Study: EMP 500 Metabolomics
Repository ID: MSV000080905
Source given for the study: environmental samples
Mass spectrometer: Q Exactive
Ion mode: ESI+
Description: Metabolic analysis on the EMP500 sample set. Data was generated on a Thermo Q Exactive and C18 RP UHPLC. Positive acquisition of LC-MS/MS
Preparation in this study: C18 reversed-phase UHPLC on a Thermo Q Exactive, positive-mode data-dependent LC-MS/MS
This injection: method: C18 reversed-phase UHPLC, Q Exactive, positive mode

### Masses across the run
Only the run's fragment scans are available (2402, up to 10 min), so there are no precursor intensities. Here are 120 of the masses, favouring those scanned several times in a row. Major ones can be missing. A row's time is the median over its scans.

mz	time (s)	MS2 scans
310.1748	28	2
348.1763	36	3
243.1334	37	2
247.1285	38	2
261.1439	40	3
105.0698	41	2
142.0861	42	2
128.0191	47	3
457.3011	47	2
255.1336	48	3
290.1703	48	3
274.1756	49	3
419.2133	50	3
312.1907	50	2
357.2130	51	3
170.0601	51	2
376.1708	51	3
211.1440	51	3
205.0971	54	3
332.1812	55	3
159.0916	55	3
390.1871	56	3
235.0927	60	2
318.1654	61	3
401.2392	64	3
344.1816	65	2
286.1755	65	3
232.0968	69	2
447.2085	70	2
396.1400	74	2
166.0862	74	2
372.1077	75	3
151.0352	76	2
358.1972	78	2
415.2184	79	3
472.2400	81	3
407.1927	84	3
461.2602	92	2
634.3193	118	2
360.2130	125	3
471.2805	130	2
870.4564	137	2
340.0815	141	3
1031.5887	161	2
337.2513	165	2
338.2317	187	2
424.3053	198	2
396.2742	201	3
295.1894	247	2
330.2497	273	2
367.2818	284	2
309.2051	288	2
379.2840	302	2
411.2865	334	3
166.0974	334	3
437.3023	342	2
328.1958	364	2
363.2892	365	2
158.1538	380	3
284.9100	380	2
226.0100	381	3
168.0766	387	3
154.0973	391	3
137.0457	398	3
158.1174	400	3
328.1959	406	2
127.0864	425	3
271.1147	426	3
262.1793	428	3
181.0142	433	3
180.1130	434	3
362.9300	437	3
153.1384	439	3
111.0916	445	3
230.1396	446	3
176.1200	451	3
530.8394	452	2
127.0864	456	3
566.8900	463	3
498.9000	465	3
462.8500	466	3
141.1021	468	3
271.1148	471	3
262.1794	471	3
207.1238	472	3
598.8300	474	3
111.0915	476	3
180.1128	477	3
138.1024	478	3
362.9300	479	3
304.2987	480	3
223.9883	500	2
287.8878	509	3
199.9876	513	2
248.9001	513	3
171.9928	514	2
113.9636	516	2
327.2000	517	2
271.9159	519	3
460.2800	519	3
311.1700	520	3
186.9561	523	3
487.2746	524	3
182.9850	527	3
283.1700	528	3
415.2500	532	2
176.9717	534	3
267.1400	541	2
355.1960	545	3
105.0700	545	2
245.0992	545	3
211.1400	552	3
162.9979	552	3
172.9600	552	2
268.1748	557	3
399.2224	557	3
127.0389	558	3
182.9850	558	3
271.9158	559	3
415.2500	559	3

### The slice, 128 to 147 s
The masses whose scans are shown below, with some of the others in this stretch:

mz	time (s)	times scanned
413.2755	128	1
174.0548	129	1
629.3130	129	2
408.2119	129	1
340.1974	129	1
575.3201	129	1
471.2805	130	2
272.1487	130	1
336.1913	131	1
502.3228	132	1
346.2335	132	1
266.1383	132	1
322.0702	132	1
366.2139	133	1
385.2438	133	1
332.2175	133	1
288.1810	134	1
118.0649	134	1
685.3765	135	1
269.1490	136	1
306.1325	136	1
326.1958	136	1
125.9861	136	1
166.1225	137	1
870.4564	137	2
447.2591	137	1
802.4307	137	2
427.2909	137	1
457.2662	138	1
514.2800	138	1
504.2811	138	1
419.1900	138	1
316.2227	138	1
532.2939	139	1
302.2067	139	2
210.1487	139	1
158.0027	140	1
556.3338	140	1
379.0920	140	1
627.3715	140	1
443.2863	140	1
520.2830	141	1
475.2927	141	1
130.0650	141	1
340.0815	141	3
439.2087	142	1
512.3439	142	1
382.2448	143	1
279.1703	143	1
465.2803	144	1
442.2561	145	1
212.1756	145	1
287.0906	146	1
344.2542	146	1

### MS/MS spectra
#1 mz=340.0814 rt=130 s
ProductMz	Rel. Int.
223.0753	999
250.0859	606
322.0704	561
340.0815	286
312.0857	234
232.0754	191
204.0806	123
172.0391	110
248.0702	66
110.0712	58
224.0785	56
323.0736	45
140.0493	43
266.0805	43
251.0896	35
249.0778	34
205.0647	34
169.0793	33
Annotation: Ion C18H14NO6+, likely [M+H]+ of C18H13NO6; structure open. (p = 0.84).
Peak formulas, by exact mass:
340.0815 C18H14NO6+ precursor
322.0704 C18H12NO5+ (H2O lost)
312.0857 C17H14NO5+ (CO lost)
266.0805 C16H12NO3+ (C2H2O3 lost)
250.0859 C16H12NO2+ (C2H2O4 lost)
248.0702 C16H10NO2+ (C2H4O4 lost)
232.0754 C16H10NO+
223.0753 C15H11O2+
204.0806 C15H10N+
172.0391 C10H6NO2+
140.0493 C10H6N+
Possible structures for C18H13NO6 [M+H]+ (probability):
O=C(O)c1ccc2c(c1)C(=O)N(C(Cc1ccccc1)C(=O)O)C2=O (12%)
3,4-bis(4-hydroxyphenyl)-1H-pyrrole-2,5-dicarboxylic acid, O=C(O)c1[nH]c(C(=O)O)c(-c2ccc(O)cc2)c1-c1ccc(O)cc1 (10%)
none of these (78%)

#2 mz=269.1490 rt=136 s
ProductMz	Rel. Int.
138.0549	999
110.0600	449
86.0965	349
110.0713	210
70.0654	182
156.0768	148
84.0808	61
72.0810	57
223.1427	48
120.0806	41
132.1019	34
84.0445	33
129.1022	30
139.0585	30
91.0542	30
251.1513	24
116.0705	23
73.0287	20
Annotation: Ion formula probably C13H21N2O4+. This ion alone may not settle the call. (p = 0.50).
Peak formulas, by exact mass:
138.0549 C7H8NO2+
120.0806 C8H10N+
110.0600 C6H8NO+
86.0965 C5H12N+
84.0808 C5H10N+
72.0810 C4H10N+
70.0654 C4H8N+

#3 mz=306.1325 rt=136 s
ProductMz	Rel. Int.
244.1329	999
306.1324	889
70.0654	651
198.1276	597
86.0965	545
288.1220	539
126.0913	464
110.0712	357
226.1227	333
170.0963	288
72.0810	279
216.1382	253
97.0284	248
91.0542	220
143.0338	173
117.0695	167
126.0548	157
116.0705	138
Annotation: The ion is C16H20NO5+. (p = 0.99).
Peak formulas, by exact mass:
306.1324 C16H20NO5+ precursor
288.1220 C16H18NO4+ (H2O lost)
244.1329 C15H18NO2+ (CH2O3 lost)
226.1227 C15H16NO+ (CH4O4 lost)
216.1382 C14H18NO+ (C2H2O4 lost)
198.1276 C14H16N+
170.0963 C12H12N+
143.0338 C6H7O4+
126.0913 C7H12NO+
126.0548 C6H8NO2+
117.0695 C9H9+
116.0705 C5H10NO2+
97.0284 C5H5O2+
91.0542 C7H7+
86.0965 C5H12N+
72.0810 C4H10N+
70.0654 C4H8N+

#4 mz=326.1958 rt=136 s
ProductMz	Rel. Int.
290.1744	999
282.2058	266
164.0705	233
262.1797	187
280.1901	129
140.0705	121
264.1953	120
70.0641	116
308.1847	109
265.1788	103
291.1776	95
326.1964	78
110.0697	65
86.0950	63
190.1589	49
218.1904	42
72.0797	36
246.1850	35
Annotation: The ion is C17H28NO5+. (p = 0.99).
Peak formulas, by exact mass:
326.1964 C17H28NO5+ precursor
308.1847 C17H26NO4+ (H2O lost)
290.1744 C17H24NO3+ (2 H2O lost)
282.2058 C16H28NO3+ (CO2 lost)
280.1901 C16H26NO3+ (CH2O2 lost)
265.1788 C16H25O3+ (CH3NO2 lost)
264.1953 C16H26NO2+ (CH2O3 lost)
262.1797 C16H24NO2+ (CH2O2 + H2O lost)
218.1904 C15H24N+
190.1589 C13H20N+
164.0705 C9H10NO2+
140.0705 C7H10NO2+

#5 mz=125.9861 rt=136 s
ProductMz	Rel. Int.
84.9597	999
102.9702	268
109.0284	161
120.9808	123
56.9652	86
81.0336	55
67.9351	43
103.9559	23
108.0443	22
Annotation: Likely calcium adduct ion: CaC3H4NO2+. (p = 0.65)

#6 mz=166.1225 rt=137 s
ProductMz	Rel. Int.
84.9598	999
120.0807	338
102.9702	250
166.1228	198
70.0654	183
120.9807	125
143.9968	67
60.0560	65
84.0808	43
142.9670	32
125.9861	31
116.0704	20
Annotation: The ion is C10H16NO+. Much of the strong signal is not assigned to this ion.

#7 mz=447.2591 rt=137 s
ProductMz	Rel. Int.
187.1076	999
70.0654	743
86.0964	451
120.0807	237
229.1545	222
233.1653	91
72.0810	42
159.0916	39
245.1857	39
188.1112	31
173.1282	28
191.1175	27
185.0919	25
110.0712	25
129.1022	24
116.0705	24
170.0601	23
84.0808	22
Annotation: Ion C23H35N4O5+, likely [M+H]+ of C23H34N4O5; structure open. (p = 0.94). Likely class: Polypeptides.
Peak formulas, by exact mass:
233.1653 C14H21N2O+
229.1545 C11H21N2O3+
187.1076 C8H15N2O3+
120.0807 C8H10N+
86.0964 C5H12N+
72.0810 C4H10N+
70.0654 C4H8N+
Possible structures for C23H34N4O5 [M+H]+ (probability):
CCC(C)C(NC(=O)C(N)Cc1ccccc1)C(=O)N1CCCC1C(=O)NC(C)C(=O)O (in silico) (7%)
CC(C)CC(NC(=O)C(N)Cc1ccccc1)C(=O)N1CCCC1C(=O)NC(C)C(=O)O (in silico) (4%)
none of these (89%)

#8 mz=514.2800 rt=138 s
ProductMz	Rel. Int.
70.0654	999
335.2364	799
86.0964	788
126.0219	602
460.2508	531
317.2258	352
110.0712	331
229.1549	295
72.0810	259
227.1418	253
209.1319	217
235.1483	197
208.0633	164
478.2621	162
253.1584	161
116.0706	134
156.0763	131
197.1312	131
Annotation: Ion C26H44NO7S+, likely [M+H]+ of C26H43NO7S; structure open. (p = 0.90). Likely class: Steroids and steroid derivatives.
Peak formulas, by exact mass:
478.2621 C26H40NO5S+ (2 H2O lost)
460.2508 C26H38NO4S+ (3 H2O lost)
335.2364 C24H31O+
317.2258 C24H29+
253.1584 C18H21O+
235.1483 C18H19+
209.1319 C16H17+
208.0633 C7H14NO4S+
126.0219 C2H8NO3S+
116.0706 C5H10NO2+
86.0964 C5H12N+
72.0810 C4H10N+
70.0654 C4H8N+
Possible structures for C26H43NO7S [M+H]+ (probability):
7-oxo-taurodeoxycholate, CC(CCC(=O)NCCS(=O)(=O)O)C1CCC2C3C(=O)CC4CC(O)CCC4(C)C3CC(O)C12C (18%)
CC(CCC(=O)NCCS(=O)(=O)O)C1CCC2C3C(=O)C(O)C4CC(O)CCC4(C)C3CCC12C (in silico) (4%)
CC(CCC(=O)NCCS(=O)(=O)O)C1CC(O)C2=C3CCC4CC(O)CCC4(C)C3CC(O)C21C (in silico) (3%)
none of these (75%)

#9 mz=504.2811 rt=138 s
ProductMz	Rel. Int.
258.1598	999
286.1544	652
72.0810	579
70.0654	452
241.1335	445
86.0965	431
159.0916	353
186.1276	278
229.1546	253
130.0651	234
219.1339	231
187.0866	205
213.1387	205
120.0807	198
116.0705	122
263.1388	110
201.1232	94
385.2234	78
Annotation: Ion C25H38N5O6+, likely [M+H]+ of C25H37N5O6; structure open. (p = 0.97). Likely class: Polypeptides.
Peak formulas, by exact mass:
385.2234 C21H29N4O3+
286.1544 C16H20N3O2+
263.1388 C14H19N2O3+
258.1598 C15H20N3O+
241.1335 C15H17N2O+
229.1546 C11H21N2O3+
219.1339 C9H19N2O4+
213.1387 C14H17N2+
201.1232 C9H17N2O3+
187.0866 C11H11N2O+
186.1276 C13H16N+
159.0916 C10H11N2+
130.0651 C9H8N+
120.0807 C8H10N+
116.0705 C5H10NO2+
86.0965 C5H12N+
72.0810 C4H10N+
70.0654 C4H8N+
Possible structures for C25H37N5O6 [M+H]+ (probability):
CC(C)C(NC(=O)C(N)Cc1c[nH]c2ccccc12)C(=O)NC(C(=O)NC(C(=O)O)C(C)O)C(C)C (in silico) (13%)
Serine, L-valyl-tryptophyl-isoleucyl-, CCC(C)C(NC(=O)C(Cc1c[nH]c2ccccc12)NC(=O)C(N)C(C)C)C(=O)NC(CO)C(=O)O (4%)
none of these (83%)

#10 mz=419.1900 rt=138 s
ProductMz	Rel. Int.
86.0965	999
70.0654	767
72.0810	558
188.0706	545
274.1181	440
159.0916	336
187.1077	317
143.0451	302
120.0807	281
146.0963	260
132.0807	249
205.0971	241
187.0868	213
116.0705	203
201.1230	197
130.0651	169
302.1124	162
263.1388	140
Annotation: Tentatively CC(C)C(NC(=O)C(Cc1c[nH]c2ccccc12)NC(=O)C(N)CC(=O)O)C(=O)O or a related isomer (C20H26N4O6, [M+H]+). (p = 0.57). Likely class: Polypeptides.
Peak formulas, by exact mass:
302.1124 C15H16N3O4+
274.1181 C14H16N3O3+
263.1388 C14H19N2O3+
205.0971 C11H13N2O2+
201.1230 C9H17N2O3+
188.0706 C11H10NO2+
187.1077 C8H15N2O3+
187.0868 C11H11N2O+
159.0916 C10H11N2+
146.0963 C10H12N+
143.0451 C5H7N2O3+
132.0807 C9H10N+
130.0651 C9H8N+
120.0807 C8H10N+
116.0705 C5H10NO2+
86.0965 C5H12N+
72.0810 C4H10N+
70.0654 C4H8N+

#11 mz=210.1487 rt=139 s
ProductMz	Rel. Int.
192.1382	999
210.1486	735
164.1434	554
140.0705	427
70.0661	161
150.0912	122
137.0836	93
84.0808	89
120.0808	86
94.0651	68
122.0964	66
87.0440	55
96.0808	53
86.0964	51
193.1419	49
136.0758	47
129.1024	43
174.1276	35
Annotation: Ion C12H20NO2+, likely [M+H]+ of C12H19NO2; structure open. (p = 0.80).
Peak formulas, by exact mass:
210.1486 C12H20NO2+ precursor
192.1382 C12H18NO+ (H2O lost)
164.1434 C11H18N+ (CH2O2 lost)
150.0912 C9H12NO+ (C3H8O lost)
140.0705 C7H10NO2+ (C5H10 lost)
136.0758 C8H10NO+ (C4H10O lost)
122.0964 C8H12N+ (C4H8O2 lost)
120.0808 C8H10N+ (C4H10O2 lost)
96.0808 C6H10N+
94.0651 C6H8N+
87.0440 C4H7O2+
86.0964 C5H12N+
84.0808 C5H10N+
70.0661 C4H8N+

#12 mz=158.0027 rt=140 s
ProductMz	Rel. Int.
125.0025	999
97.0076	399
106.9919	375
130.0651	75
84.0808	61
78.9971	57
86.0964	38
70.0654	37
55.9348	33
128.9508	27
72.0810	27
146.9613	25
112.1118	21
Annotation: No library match. No formula scored well.

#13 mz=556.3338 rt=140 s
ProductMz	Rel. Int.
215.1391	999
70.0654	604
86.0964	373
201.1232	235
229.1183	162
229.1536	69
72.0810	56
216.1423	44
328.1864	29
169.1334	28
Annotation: Ion formula probably C26H46N5O8+. (p = 0.74).
Peak formulas, by exact mass:
229.1183 C10H17N2O4+
215.1391 C10H19N2O3+
201.1232 C9H17N2O3+
86.0964 C5H12N+
72.0810 C4H10N+
70.0654 C4H8N+

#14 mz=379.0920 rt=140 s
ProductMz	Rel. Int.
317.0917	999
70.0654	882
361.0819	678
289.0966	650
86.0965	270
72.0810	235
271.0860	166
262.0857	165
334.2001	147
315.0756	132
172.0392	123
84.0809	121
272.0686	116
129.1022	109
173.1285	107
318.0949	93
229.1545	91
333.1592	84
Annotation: Ion C20H15N2O6+, likely [M+H]+ of C20H14N2O6; structure open. (p = 0.92).
Peak formulas, by exact mass:
361.0819 C20H13N2O5+ (H2O lost)
317.0917 C19H13N2O3+ (CH2O3 lost)
315.0756 C19H11N2O3+ (CH2O2 + H2O lost)
289.0966 C18H13N2O2+ (C2H2O4 lost)
272.0686 C15H12O5+•
271.0860 C18H11N2O+
262.0857 C17H12NO2+
172.0392 C10H6NO2+
Possible structures for C20H14N2O6 [M+H]+ (probability):
O=C1C=C(Nc2ccccc2C(=O)O)C(=O)C=C1Nc1ccccc1C(=O)O (45%)
O=C(O)C1=C(O)C(=Nc2ccccc2)C(C(=O)O)=C(O)C1=Nc1ccccc1 (5%)
O=C1C=C(Nc2cccc(C(=O)O)c2)C(=O)C=C1Nc1cccc(C(=O)O)c1 (5%)
none of these (45%)

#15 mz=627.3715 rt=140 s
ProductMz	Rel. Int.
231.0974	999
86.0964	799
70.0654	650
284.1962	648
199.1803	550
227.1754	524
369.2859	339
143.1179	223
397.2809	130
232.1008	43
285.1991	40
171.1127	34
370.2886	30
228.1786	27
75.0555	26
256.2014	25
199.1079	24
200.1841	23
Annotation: Ion formula probably C29H51N6O9+. This scan alone may not settle the call. (p = 0.73).
Peak formulas, by exact mass:
369.2859 C19H37N4O3+
284.1962 C14H26N3O3+
231.0974 C9H15N2O5+
227.1754 C12H23N2O2+
199.1803 C11H23N2O+
143.1179 C7H15N2O+
86.0964 C5H12N+
70.0654 C4H8N+

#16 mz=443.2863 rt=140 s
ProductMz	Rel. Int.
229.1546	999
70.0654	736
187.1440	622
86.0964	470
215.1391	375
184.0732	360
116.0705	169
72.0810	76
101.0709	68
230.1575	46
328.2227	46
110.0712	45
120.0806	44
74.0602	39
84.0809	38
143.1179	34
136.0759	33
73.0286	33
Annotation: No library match. Formula candidates: C21H39N4O6+ 0.17. Fragments with one fitting formula: 116.0705 C5H10NO2+, 101.0709 C4H9N2O+, 86.0964 C5H12N+, 72.0810 C4H10N+, 70.0654 C4H8N+. Often a marker: 70.0654 (proline immonium); isomers are possible.

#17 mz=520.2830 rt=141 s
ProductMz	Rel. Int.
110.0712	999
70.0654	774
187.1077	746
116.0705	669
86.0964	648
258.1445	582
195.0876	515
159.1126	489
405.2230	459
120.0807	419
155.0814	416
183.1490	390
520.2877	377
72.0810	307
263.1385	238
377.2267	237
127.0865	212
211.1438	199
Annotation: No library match. Formula candidates: C27H42N3O5S+ 0.10. Fragments with one fitting formula: 159.1126 C7H15N2O2+, 155.0814 C7H11N2O2+, 127.0865 C6H11N2O+, 120.0807 C8H10N+, 116.0705 C5H10NO2+, 110.0712 C5H8N3+, 86.0964 C5H12N+, 72.0810 C4H10N+, 70.0654 C4H8N+. Often a marker: 120.0807 (phenylalanine immonium), 110.0712 (histidine immonium), 86.0964 (leucine or isoleucine immonium); isomers are possible.

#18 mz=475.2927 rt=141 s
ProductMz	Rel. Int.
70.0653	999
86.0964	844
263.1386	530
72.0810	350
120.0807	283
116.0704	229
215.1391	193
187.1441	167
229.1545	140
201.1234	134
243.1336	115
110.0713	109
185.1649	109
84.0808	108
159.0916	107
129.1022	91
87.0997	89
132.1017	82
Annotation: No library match. No formula scored well. Fragments with one fitting formula: 159.0916 C10H11N2+, 129.1022 C6H13N2O+, 120.0807 C8H10N+, 116.0704 C5H10NO2+, 110.0713 C5H8N3+, 86.0964 C5H12N+, 84.0808 C5H10N+, 72.0810 C4H10N+, 70.0653 C4H8N+. Often a marker: 120.0807 (phenylalanine immonium), 86.0964 (leucine or isoleucine immonium), 70.0653 (proline immonium); isomers are possible.

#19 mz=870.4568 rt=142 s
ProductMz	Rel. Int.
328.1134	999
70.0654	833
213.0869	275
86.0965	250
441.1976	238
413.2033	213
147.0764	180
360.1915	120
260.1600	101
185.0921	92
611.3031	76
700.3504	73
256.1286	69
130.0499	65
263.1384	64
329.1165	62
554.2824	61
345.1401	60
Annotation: Tentatively CCC(C)C(NC(=O)C1CCCN1C(=O)C(NC(=O)C(CC(=O)O)NC(=O)C(N)CO)C(C)O)C(=O)NC(CC(C)C)C(=O)N1CCCC1C(=O)NC(CCC(N)=O)C(=O)O or a related isomer (C38H63N9O14, [M+H]+). (p = 0.50).
Peak formulas, by exact mass:
263.1384 C14H19N2O3+
260.1600 C11H22N3O4+
256.1286 C11H18N3O4+
213.0869 C9H13N2O4+
185.0921 C8H13N2O3+
147.0764 C5H11N2O3+
130.0499 C5H8NO3+
86.0965 C5H12N+
70.0654 C4H8N+

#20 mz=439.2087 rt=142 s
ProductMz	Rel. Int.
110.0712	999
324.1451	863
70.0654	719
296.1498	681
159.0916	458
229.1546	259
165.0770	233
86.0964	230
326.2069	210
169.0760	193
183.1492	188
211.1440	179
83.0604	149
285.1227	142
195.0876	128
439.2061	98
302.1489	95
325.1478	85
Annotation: Tentatively NC(Cc1cnc[nH]1)C(=O)NC(Cc1c[nH]c2ccccc12)C(=O)N1CCCC1C(=O)O or a related isomer (C22H26N6O4, [M+H]+). (p = 0.52). Likely class: Carboxylic acids and derivatives.
Peak formulas, by exact mass:
439.2061 C22H27N6O4+ precursor
324.1451 C17H18N5O2+
302.1489 C16H20N3O3+
296.1498 C16H18N5O+
285.1227 C16H17N2O3+
229.1546 C11H21N2O3+
211.1440 C11H19N2O2+
195.0876 C8H11N4O2+
183.1492 C10H19N2O+
169.0760 C11H9N2+
165.0770 C7H9N4O+
159.0916 C10H11N2+
110.0712 C5H8N3+
86.0964 C5H12N+
83.0604 C4H7N2+
70.0654 C4H8N+
Possible structures for C22H26N6O4 [M+H]+ (probability):
NC(Cc1cnc[nH]1)C(=O)NC(Cc1c[nH]c2ccccc12)C(=O)N1CCCC1C(=O)O (43%)
NC(Cc1c[nH]c2ccccc12)C(=O)NC(Cc1cnc[nH]1)C(=O)N1CCCC1C(=O)O (5%)
none of these (52%)

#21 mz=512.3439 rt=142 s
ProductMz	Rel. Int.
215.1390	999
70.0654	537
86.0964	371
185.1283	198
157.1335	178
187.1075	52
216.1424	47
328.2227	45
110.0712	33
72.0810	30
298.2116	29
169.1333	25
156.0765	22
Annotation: Ion C25H46N5O6+, likely [M+H]+ of C25H45N5O6; structure open. (p = 0.98). Likely class: Polypeptides.
Peak formulas, by exact mass:
328.2227 C16H30N3O4+
215.1390 C10H19N2O3+
187.1075 C8H15N2O3+
185.1283 C9H17N2O2+
157.1335 C8H17N2O+
86.0964 C5H12N+
70.0654 C4H8N+

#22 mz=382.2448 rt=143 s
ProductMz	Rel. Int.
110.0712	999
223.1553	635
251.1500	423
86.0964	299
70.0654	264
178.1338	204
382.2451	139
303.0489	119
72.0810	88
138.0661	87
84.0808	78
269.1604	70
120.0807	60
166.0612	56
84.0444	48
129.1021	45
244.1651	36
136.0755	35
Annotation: Tentatively CCC(C)C(NC(=O)C(Cc1cnc[nH]1)NC(=O)C(N)CC(C)C)C(=O)O or a related isomer (C18H31N5O4, [M+H]+). (p = 0.52). Likely class: Polypeptides.
Peak formulas, by exact mass:
382.2451 C18H32N5O4+ precursor
269.1604 C12H21N4O3+
251.1500 C12H19N4O2+
223.1553 C11H19N4O+
178.1338 C10H16N3+
166.0612 C7H8N3O2+
138.0661 C6H8N3O+
129.1021 C6H13N2O+
120.0807 C8H10N+
110.0712 C5H8N3+
86.0964 C5H12N+
84.0808 C5H10N+
84.0444 C4H6NO+
72.0810 C4H10N+
70.0654 C4H8N+

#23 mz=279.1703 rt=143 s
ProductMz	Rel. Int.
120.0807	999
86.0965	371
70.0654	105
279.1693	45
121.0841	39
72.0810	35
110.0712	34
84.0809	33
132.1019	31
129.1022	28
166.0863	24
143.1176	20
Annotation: Tentatively H-Leu-Phe-OH, CC(C)CC(N)C(=O)NC(Cc1ccccc1)C(=O)O or a related isomer (C15H22N2O3, [M+H]+). (p = 0.69). Likely class: Carboxylic acids and derivatives.
Peak formulas, by exact mass:
279.1693 C15H23N2O3+ precursor
120.0807 C8H10N+
86.0965 C5H12N+
70.0654 C4H8N+
Possible structures for C15H22N2O3 [M+H]+ (probability):
H-Leu-Phe-OH, CC(C)CC(N)C(=O)NC(Cc1ccccc1)C(=O)O (31%)
Phenylalanylisoleucine, CCC(C)C(NC(=O)C(N)Cc1ccccc1)C(=O)O (11%)
H-Ile-Phe, CCC(C)C(N)C(=O)NC(Cc1ccccc1)C(=O)O (8%)
H-Phe-Leu-OH, CC(C)CC(NC(=O)C(N)Cc1ccccc1)C(=O)O (3%)
none of these (47%)

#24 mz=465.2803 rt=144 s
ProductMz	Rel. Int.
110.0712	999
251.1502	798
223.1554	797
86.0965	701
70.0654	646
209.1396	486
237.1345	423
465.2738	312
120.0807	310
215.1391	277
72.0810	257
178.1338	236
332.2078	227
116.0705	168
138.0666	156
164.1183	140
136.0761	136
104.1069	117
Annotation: Ion C22H37N6O5+, likely [M+H]+ of C22H36N6O5; structure open. (p = 0.94). Likely class: Polypeptides.
Peak formulas, by exact mass:
332.2078 C17H26N5O2+
251.1502 C12H19N4O2+
237.1345 C11H17N4O2+
223.1554 C11H19N4O+
215.1391 C10H19N2O3+
209.1396 C10H17N4O+
178.1338 C10H16N3+
164.1183 C9H14N3+
138.0666 C6H8N3O+
136.0761 C8H10NO+
120.0807 C8H10N+
116.0705 C5H10NO2+
110.0712 C5H8N3+
104.1069 C5H14NO+
86.0965 C5H12N+
72.0810 C4H10N+
70.0654 C4H8N+

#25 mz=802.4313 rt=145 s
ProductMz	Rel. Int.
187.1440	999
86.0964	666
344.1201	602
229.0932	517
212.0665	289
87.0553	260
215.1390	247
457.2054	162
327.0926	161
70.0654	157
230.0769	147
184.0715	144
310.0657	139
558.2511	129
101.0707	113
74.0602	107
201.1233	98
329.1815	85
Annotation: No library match. No formula scored well. Fragments with one fitting formula: 101.0707 C4H9N2O+, 87.0553 C3H7N2O+, 86.0964 C5H12N+, 74.0602 C3H8NO+, 70.0654 C4H8N+. Often a marker: 70.0654 (proline immonium); isomers are possible.

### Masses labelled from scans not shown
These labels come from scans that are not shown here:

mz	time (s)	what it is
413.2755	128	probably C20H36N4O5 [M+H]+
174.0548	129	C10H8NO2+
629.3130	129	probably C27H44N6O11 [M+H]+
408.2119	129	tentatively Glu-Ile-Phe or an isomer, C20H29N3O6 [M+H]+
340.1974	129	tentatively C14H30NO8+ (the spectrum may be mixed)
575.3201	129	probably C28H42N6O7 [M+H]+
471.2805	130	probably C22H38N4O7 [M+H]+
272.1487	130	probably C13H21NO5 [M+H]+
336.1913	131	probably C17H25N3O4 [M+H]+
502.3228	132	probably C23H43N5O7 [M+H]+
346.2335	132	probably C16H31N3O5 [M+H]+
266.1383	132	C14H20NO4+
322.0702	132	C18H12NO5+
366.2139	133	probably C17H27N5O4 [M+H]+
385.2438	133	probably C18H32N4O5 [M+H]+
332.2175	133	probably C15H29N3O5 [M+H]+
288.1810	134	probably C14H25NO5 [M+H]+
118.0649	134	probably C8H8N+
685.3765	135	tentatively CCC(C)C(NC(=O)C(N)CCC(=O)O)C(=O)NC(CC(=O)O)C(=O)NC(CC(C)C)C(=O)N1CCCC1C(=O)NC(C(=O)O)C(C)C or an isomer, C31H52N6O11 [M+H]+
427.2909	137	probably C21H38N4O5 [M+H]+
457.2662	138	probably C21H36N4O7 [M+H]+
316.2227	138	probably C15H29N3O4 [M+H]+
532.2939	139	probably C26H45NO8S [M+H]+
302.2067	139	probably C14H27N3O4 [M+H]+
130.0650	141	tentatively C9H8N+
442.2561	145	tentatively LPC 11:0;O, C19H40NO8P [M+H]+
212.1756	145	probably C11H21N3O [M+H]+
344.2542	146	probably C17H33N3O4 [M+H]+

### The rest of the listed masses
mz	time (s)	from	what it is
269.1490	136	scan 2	tentatively C13H21N2O4+
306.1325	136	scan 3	C16H20NO5+
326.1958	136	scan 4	C17H28NO5+
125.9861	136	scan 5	probably a calcium adduct ion
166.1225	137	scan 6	probably C10H16NO+ (the spectrum may be mixed)
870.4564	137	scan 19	tentatively CCC(C)C(NC(=O)C1CCCN1C(=O)C(NC(=O)C(CC(=O)O)NC(=O)C(N)CO)C(C)O)C(=O)NC(CC(C)C)C(=O)N1CCCC1C(=O)NC(CCC(N)=O)C(=O)O or an isomer, C38H63N9O14 [M+H]+
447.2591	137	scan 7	probably C23H34N4O5 [M+H]+
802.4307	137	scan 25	unlabelled
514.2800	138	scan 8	probably C26H43NO7S [M+H]+
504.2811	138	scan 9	probably C25H37N5O6 [M+H]+
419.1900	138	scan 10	tentatively CC(C)C(NC(=O)C(Cc1c[nH]c2ccccc12)NC(=O)C(N)CC(=O)O)C(=O)O or an isomer, C20H26N4O6 [M+H]+
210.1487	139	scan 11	probably C12H19NO2 [M+H]+
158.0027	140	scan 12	unlabelled
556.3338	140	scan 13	tentatively C26H46N5O8+
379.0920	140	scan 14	probably C20H14N2O6 [M+H]+
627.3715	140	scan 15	tentatively C29H51N6O9+
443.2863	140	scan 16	unlabelled
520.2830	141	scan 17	unlabelled
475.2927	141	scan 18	unlabelled
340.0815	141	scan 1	probably C18H13NO6 [M+H]+
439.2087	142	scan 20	tentatively NC(Cc1cnc[nH]1)C(=O)NC(Cc1c[nH]c2ccccc12)C(=O)N1CCCC1C(=O)O or an isomer, C22H26N6O4 [M+H]+
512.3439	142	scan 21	probably C25H45N5O6 [M+H]+
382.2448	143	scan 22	tentatively CCC(C)C(NC(=O)C(Cc1cnc[nH]1)NC(=O)C(N)CC(C)C)C(=O)O or an isomer, C18H31N5O4 [M+H]+
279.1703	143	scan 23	tentatively H-Leu-Phe-OH or an isomer, C15H22N2O3 [M+H]+
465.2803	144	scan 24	probably C22H36N6O5 [M+H]+
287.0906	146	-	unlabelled